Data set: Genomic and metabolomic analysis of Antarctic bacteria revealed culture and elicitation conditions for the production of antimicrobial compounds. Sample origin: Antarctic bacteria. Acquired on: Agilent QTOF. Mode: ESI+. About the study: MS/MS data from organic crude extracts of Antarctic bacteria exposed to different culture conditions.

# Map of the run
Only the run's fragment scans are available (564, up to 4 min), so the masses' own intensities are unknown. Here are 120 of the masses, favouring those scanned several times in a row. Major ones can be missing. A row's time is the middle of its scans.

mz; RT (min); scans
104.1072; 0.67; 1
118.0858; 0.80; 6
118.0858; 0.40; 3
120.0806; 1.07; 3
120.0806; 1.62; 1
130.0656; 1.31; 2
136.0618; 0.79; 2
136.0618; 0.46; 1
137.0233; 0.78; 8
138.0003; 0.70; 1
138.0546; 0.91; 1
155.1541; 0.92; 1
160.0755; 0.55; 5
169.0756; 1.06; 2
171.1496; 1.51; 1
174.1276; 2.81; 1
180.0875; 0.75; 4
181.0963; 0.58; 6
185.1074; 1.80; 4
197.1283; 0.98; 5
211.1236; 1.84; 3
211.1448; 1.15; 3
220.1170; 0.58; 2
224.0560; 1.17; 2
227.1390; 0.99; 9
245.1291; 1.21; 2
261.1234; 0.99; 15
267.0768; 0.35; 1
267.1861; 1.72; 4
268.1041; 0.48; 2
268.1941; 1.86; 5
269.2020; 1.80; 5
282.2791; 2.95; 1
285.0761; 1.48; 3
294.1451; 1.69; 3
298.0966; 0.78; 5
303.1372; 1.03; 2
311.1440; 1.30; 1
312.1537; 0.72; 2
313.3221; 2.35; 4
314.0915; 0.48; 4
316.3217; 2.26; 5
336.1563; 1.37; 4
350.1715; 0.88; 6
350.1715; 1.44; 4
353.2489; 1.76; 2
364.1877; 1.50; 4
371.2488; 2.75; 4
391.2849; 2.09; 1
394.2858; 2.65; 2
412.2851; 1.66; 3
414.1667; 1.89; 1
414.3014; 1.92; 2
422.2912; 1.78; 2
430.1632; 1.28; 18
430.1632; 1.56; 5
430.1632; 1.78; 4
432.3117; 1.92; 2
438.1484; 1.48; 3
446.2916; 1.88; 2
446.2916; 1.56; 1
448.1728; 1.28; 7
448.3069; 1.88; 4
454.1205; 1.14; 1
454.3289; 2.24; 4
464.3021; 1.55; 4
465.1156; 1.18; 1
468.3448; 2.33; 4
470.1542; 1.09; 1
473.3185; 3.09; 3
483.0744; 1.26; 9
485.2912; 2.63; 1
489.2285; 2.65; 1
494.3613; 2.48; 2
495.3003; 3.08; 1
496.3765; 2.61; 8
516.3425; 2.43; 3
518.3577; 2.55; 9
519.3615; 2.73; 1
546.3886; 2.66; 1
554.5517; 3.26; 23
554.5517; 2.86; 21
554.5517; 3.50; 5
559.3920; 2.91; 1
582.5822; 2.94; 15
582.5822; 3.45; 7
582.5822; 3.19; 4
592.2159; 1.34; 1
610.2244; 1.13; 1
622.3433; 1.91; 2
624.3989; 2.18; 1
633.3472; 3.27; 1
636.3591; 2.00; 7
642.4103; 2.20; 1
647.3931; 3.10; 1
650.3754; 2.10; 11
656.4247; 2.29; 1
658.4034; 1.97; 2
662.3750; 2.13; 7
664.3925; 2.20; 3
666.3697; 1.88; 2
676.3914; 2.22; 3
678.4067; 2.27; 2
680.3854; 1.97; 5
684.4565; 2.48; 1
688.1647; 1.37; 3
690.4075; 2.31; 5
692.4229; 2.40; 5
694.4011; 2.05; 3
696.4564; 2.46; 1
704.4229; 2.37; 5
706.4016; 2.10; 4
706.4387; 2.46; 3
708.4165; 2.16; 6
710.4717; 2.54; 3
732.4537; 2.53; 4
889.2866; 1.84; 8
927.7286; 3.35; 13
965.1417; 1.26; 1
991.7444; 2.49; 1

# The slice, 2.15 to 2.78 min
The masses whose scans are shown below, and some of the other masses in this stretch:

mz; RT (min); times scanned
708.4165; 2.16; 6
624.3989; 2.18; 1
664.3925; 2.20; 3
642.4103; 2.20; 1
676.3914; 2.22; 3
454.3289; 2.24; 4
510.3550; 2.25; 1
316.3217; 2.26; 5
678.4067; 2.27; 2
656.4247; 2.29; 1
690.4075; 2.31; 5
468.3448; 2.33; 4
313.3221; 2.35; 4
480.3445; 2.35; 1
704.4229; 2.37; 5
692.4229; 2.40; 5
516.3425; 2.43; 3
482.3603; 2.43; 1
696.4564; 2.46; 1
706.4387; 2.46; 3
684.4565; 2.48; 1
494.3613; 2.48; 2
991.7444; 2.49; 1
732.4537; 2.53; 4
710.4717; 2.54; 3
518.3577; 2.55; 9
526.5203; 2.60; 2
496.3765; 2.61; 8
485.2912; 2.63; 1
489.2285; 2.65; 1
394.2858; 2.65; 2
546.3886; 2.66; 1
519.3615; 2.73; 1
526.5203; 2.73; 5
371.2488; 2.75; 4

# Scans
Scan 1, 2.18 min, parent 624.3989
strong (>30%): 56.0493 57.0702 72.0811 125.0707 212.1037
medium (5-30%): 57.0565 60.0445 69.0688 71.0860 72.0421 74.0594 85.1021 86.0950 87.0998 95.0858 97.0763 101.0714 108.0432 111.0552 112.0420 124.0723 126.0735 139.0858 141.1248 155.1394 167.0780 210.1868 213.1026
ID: Ion formula probably C31H54N5O8+. This ion alone may not settle the call. Confidence 0.58.
Annotated peaks:
- 56.0493 = C3H6N+
- 57.0702 = C4H9+
- 60.0445 = C2H6NO+
- 69.0688 = C5H9+
- 71.0860 = C5H11+
- 72.0811 = C4H10N+
- 74.0594 = C3H8NO+
- 85.1021 = C6H13+
- 86.0950 = C5H12N+
- 95.0858 = C7H11+
- 97.0763 = C5H9N2+
- 101.0714 = C4H9N2O+
- 108.0432 = C6H6NO+
- 111.0552 = C5H7N2O+
- 125.0707 = C6H9N2O+
- 139.0858 = C7H11N2O+
- 213.1026 = C13H13N2O+

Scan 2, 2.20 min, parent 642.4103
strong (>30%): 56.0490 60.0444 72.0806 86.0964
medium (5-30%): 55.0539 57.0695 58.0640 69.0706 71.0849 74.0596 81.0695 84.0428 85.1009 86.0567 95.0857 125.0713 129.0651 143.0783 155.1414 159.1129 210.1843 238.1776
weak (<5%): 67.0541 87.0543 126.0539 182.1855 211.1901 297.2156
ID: Ion formula probably C31H56N5O9+. Confidence 0.82.
Annotated peaks:
- 55.0539 = C4H7+
- 56.0490 = C3H6N+
- 57.0695 = C4H9+
- 58.0640 = C3H8N+
- 60.0444 = C2H6NO+
- 69.0706 = C5H9+
- 71.0849 = C5H11+
- 72.0806 = C4H10N+
- 74.0596 = C3H8NO+
- 81.0695 = C6H9+
- 85.1009 = C6H13+
- 86.0964 = C5H12N+
- 87.0543 = C3H7N2O+
- 95.0857 = C7H11+
- 125.0713 = C6H9N2O+
- 129.0651 = C5H9N2O2+
- 159.1129 = C7H15N2O2+
- 210.1843 = C13H24NO+
- 297.2156 = C16H29N2O3+

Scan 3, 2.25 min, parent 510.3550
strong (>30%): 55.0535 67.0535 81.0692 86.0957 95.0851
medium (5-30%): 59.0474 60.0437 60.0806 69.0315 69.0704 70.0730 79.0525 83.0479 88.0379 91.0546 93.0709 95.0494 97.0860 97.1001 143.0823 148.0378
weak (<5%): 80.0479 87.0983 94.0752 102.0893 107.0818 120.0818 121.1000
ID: Formula candidates: C32H48NO4+, score 0.57. If right, neutral C32H47NO4, [M+H]+. If C32H48NO4+: assigned product ions: 148.0378 C8H6NO2+, 121.1000 C9H13+, 120.0818 C8H10N+, 97.1001 C7H13+, 95.0851 C7H11+, 95.0494 C6H7O+, 93.0709 C7H9+, 91.0546 C7H7+, 88.0379 C3H6NO2+, 86.0957 C5H12N+, 83.0479 C5H7O+, 81.0692 C6H9+, 80.0479 C5H6N+, 79.0525 C6H7+, 69.0704 C5H9+, 67.0535 C5H7+, 60.0806 C3H10N+, 60.0437 C2H6NO+, 59.0474 C3H7O+, 55.0535 C4H7+.

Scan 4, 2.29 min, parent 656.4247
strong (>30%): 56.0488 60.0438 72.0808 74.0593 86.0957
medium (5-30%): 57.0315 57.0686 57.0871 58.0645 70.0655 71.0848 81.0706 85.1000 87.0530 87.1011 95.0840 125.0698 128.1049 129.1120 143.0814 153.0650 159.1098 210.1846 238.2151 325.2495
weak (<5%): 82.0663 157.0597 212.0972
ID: The ion is C32H58N5O9+. Confidence 0.94.
Annotated peaks:
- 56.0488 = C3H6N+
- 57.0686 = C4H9+
- 58.0645 = C3H8N+
- 60.0438 = C2H6NO+
- 70.0655 = C4H8N+
- 71.0848 = C5H11+
- 72.0808 = C4H10N+
- 74.0593 = C3H8NO+
- 81.0706 = C6H9+
- 85.1000 = C6H13+
- 86.0957 = C5H12N+
- 95.0840 = C7H11+
- 125.0698 = C6H9N2O+
- 129.1120 = C5H13N4+
- 143.0814 = C6H11N2O2+
- 153.0650 = C7H9N2O2+
- 157.0597 = C6H9N2O3+
- 210.1846 = C13H24NO+
- 238.2151 = C15H28NO+

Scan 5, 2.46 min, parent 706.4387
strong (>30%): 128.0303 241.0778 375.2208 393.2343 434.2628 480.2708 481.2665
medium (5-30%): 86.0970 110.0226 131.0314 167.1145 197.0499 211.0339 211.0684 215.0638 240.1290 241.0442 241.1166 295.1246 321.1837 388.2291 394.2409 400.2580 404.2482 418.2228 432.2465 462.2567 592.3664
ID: C34H61N5NaO9+; most likely C34H61N5O9 as [M+Na]+. No structure assigned. This ion alone may not settle the call. Confidence 0.87.
Annotated peaks:
- 86.0970 = C5H12N+
- 110.0226 = C5H4NO2+

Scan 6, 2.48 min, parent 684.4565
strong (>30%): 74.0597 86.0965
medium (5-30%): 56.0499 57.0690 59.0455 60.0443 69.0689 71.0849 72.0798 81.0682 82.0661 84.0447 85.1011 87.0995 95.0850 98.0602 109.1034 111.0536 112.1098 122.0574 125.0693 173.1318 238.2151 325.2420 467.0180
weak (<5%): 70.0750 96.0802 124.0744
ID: Elutes with scan 5, and together they fit one molecule, C34H61N5O9, as [M+Na]+ there and [M+H]+ here. So this ion is probably C34H62N5O9+.
Candidates for C34H61N5O9 [M+H]+, with the chance of each:
- 0.11 Stephensiolide K, CCCCCCCCCCCC(=O)NC1C(=O)NC(CO)C(=O)NC(CO)C(=O)NC(C(C)CC)C(=O)NC(C(C)CC)C(=O)OC1C
- 0.89 something else
Annotated peaks:
- 56.0499 = C3H6N+
- 57.0690 = C4H9+
- 60.0443 = C2H6NO+
- 69.0689 = C5H9+
- 71.0849 = C5H11+
- 72.0798 = C4H10N+
- 74.0597 = C3H8NO+
- 81.0682 = C6H9+
- 82.0661 = C5H8N+
- 84.0447 = C4H6NO+
- 85.1011 = C6H13+
- 86.0965 = C5H12N+
- 95.0850 = C7H11+
- 98.0602 = C5H8NO+
- 124.0744 = C7H10NO+
- 173.1318 = C13H17+
- 238.2151 = C15H28NO+
- 325.2420 = C13H33N4O5+

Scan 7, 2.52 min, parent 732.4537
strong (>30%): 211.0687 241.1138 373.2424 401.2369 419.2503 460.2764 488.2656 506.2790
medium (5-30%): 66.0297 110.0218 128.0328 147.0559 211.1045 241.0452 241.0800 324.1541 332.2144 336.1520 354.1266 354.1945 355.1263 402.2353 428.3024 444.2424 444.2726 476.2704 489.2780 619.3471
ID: Formula candidates: C41H67NO8P+, score 0.10.

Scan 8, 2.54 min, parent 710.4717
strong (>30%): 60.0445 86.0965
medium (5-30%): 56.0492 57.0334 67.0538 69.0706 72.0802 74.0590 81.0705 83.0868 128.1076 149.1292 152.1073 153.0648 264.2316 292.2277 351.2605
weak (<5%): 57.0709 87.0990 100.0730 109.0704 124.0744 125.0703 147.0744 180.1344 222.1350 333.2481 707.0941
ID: Small ions: 86.0965 C5H12N+, 83.0868 C6H11+, 81.0705 C6H9+, 74.0590 C3H8NO+, 72.0802 C4H10N+, 69.0706 C5H9+, 60.0445 C2H6NO+, 57.0334 C3H5O+, 56.0492 C3H6N+.

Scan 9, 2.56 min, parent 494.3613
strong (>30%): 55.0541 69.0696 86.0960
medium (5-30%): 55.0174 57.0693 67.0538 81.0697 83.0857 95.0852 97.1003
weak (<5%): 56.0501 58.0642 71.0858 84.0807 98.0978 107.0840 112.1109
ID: Formula candidates: C32H48NO3+, score 0.39. Small ions: 97.1003 C7H13+, 86.0960 C5H12N+, 83.0857 C6H11+, 69.0696 C5H9+, 57.0693 C4H9+, 55.0541 C4H7+, 55.0174 C3H3O+.

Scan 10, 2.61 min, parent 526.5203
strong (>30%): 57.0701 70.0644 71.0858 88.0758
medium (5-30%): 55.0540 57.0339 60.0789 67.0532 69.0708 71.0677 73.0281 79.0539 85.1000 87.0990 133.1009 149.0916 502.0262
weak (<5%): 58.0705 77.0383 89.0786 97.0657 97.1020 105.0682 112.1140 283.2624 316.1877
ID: The ion is C33H68NO3+. Confidence 0.96.
Annotated peaks:
- 55.0540 = C4H7+
- 57.0339 = C3H5O+
- 57.0701 = C4H9+
- 67.0532 = C5H7+
- 69.0708 = C5H9+
- 71.0858 = C5H11+
- 73.0281 = C3H5O2+
- 77.0383 = C6H5+
- 79.0539 = C6H7+
- 85.1000 = C6H13+
- 133.1009 = C10H13+

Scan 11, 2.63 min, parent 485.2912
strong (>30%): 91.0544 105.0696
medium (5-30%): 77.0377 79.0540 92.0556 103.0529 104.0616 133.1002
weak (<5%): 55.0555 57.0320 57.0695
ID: [M+H]+ of C29H40O6, probably CCCc1ccc(C2OC(C(O)CO)C3OC(c4ccc(CCC)cc4)OC(CCC)C3O2)cc1. Confidence 0.76.
Candidates for C29H40O6 [M+H]+, with the chance of each:
- 0.76 CCCc1ccc(C2OC(C(O)CO)C3OC(c4ccc(CCC)cc4)OC(CCC)C3O2)cc1
- 0.24 something else
Annotated peaks:
- 55.0555 = C4H7+
- 77.0377 = C6H5+ phenyl
- 79.0540 = C6H7+
- 91.0544 = C7H7+ benzyl/tropylium
- 103.0529 = C8H7+
- 105.0696 = C8H9+
- 133.1002 = C10H13+

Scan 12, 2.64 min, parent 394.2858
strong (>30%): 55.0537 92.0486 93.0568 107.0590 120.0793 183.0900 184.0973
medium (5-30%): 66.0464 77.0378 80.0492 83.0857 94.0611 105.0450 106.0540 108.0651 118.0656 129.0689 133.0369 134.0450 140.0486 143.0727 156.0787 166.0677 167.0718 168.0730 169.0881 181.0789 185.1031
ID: Small ions: 118.0656 C8H8N+, 83.0857 C6H11+, 55.0537 C4H7+.

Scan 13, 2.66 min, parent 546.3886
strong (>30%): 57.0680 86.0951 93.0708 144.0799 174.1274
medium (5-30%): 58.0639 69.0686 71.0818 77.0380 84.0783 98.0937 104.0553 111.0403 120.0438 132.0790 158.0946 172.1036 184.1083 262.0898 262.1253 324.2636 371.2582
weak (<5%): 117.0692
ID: Small ions: 93.0708 C7H9+, 86.0951 C5H12N+, 69.0686 C5H9+, 58.0639 C3H8N+.

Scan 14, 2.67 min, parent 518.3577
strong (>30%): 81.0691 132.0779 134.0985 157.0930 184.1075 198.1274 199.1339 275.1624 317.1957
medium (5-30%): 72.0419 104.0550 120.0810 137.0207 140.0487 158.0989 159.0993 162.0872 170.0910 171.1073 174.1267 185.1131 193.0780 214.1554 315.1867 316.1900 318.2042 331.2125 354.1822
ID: Ion formula probably C27H53NO6P+. This ion alone may not settle the call. Confidence 0.73.
Annotated peaks:
- 81.0691 = C6H9+
- 120.0810 = C8H10N+
- 140.0487 = C10H6N+
- 174.1267 = C12H16N+
- 184.1075 = C6H19NO3P+
- 198.1274 = C14H16N+
- 199.1339 = C11H19O3+
- 275.1624 = C17H23O3+
- 316.1900 = C12H31NO6P+

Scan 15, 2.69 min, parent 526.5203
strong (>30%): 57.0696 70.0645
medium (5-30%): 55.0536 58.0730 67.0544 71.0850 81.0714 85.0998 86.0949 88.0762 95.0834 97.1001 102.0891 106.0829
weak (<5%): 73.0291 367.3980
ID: The ion is C33H68NO3+. Confidence 0.96.
Annotated peaks:
- 55.0536 = C4H7+
- 57.0696 = C4H9+
- 67.0544 = C5H7+
- 71.0850 = C5H11+
- 85.0998 = C6H13+
- 97.1001 = C7H13+

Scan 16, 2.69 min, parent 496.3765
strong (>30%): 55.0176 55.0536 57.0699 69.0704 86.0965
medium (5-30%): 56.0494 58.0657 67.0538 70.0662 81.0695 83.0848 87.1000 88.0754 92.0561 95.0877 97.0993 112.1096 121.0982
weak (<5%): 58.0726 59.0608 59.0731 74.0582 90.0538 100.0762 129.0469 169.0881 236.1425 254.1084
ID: Formula candidates: C32H50NO3+, score 0.54; C25H55NO6P+, score 0.10. If C32H50NO3+: assigned product ions: 236.1425 C17H18N+, 97.0993 C7H13+, 90.0538 C3H8NO2+, 88.0754 C4H10NO+, 86.0965 C5H12N+, 83.0848 C6H11+, 81.0695 C6H9+, 74.0582 C3H8NO+, 70.0662 C4H8N+, 69.0704 C5H9+, 67.0538 C5H7+, 58.0657 C3H8N+, 57.0699 C4H9+, 56.0494 C3H6N+, 55.0536 C4H7+, 55.0176 C3H3O+.

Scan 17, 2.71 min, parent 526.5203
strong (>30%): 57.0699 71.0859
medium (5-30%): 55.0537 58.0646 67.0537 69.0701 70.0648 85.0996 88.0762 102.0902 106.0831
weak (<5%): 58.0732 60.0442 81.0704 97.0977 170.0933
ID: The ion is C33H68NO3+. Confidence 0.96.
Annotated peaks:
- 55.0537 = C4H7+
- 57.0699 = C4H9+
- 67.0537 = C5H7+
- 69.0701 = C5H9+
- 71.0859 = C5H11+
- 81.0704 = C6H9+
- 85.0996 = C6H13+

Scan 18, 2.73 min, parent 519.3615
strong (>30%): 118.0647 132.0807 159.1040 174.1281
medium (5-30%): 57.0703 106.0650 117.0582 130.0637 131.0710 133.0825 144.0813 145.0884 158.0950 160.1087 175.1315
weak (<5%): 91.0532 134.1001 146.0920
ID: Small ions: 132.0807 C9H10N+, 106.0650 C7H8N+, 57.0703 C4H9+.

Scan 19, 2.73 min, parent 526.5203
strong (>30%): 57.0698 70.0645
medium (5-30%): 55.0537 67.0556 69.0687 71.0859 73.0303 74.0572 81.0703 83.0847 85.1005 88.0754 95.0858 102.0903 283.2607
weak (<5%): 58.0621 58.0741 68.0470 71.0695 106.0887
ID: The ion is C33H68NO3+. Confidence 0.96.
Annotated peaks:
- 55.0537 = C4H7+
- 57.0698 = C4H9+
- 67.0556 = C5H7+
- 69.0687 = C5H9+
- 71.0859 = C5H11+
- 81.0703 = C6H9+
- 83.0847 = C6H11+
- 85.1005 = C6H13+
- 95.0858 = C7H11+
- 283.2607 = C18H35O2+

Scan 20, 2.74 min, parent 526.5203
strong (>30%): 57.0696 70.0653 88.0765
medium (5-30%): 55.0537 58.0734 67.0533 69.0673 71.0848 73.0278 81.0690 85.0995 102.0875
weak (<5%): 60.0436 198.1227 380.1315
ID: The ion is C33H68NO3+. Confidence 0.96.
Annotated peaks:
- 55.0537 = C4H7+
- 57.0696 = C4H9+
- 67.0533 = C5H7+
- 71.0848 = C5H11+
- 73.0278 = C3H5O2+
- 81.0690 = C6H9+
- 85.0995 = C6H13+

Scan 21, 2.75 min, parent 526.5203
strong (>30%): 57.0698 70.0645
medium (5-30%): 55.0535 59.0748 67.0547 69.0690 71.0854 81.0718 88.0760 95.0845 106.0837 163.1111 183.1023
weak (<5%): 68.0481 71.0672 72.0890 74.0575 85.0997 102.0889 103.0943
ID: The ion is C33H68NO3+. Confidence 0.96.
Annotated peaks:
- 55.0535 = C4H7+
- 57.0698 = C4H9+
- 67.0547 = C5H7+
- 69.0690 = C5H9+
- 71.0854 = C5H11+
- 85.0997 = C6H13+
- 95.0845 = C7H11+
- 163.1111 = C11H15O+

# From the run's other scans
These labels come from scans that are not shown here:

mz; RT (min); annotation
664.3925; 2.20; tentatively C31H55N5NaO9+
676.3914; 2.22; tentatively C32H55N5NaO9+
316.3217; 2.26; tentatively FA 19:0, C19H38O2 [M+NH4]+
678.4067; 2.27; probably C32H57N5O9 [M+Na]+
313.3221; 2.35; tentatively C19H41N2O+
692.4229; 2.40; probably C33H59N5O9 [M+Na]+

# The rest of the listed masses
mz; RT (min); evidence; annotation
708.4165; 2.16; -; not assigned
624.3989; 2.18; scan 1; tentatively C31H54N5O8+
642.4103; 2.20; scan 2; tentatively C31H56N5O9+
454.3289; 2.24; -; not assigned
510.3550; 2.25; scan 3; not assigned
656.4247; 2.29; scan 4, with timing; probably [M+H]+ of the molecule that gives 678.4067 (C32H57N5O9)
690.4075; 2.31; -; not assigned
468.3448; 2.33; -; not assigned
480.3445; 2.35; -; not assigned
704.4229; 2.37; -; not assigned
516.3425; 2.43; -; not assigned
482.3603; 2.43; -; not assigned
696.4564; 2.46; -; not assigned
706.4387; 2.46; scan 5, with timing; probably [M+Na]+ of the molecule that gives 684.4565 (C34H61N5O9)
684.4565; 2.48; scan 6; probably C34H61N5O9 [M+H]+
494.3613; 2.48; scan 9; not assigned
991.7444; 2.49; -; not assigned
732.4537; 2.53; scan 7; not assigned
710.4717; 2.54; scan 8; not assigned
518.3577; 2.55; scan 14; tentatively C27H53NO6P+
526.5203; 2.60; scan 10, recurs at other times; C33H68NO3+ (perhaps background, or a peak's tail)
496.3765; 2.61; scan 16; not assigned
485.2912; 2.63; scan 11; likely CCCc1ccc(C2OC(C(O)CO)C3OC(c4ccc(CCC)cc4)OC(CCC)C3O2)cc1, C29H40O6 [M+H]+
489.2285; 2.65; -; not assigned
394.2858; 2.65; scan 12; not assigned
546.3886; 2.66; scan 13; not assigned
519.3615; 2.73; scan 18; not assigned
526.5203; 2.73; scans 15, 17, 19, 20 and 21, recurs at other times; C33H68NO3+ (perhaps background, or a peak's tail)
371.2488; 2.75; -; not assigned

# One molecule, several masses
- At 2.27 min, 2 masses probably come from one molecule, C32H57N5O9: 678.4067 [M+Na]+ and 656.4247 [M+H]+.
- At 2.48 min, 2 masses probably come from one molecule, C34H61N5O9: 684.4565 [M+H]+ and 706.4387 [M+Na]+.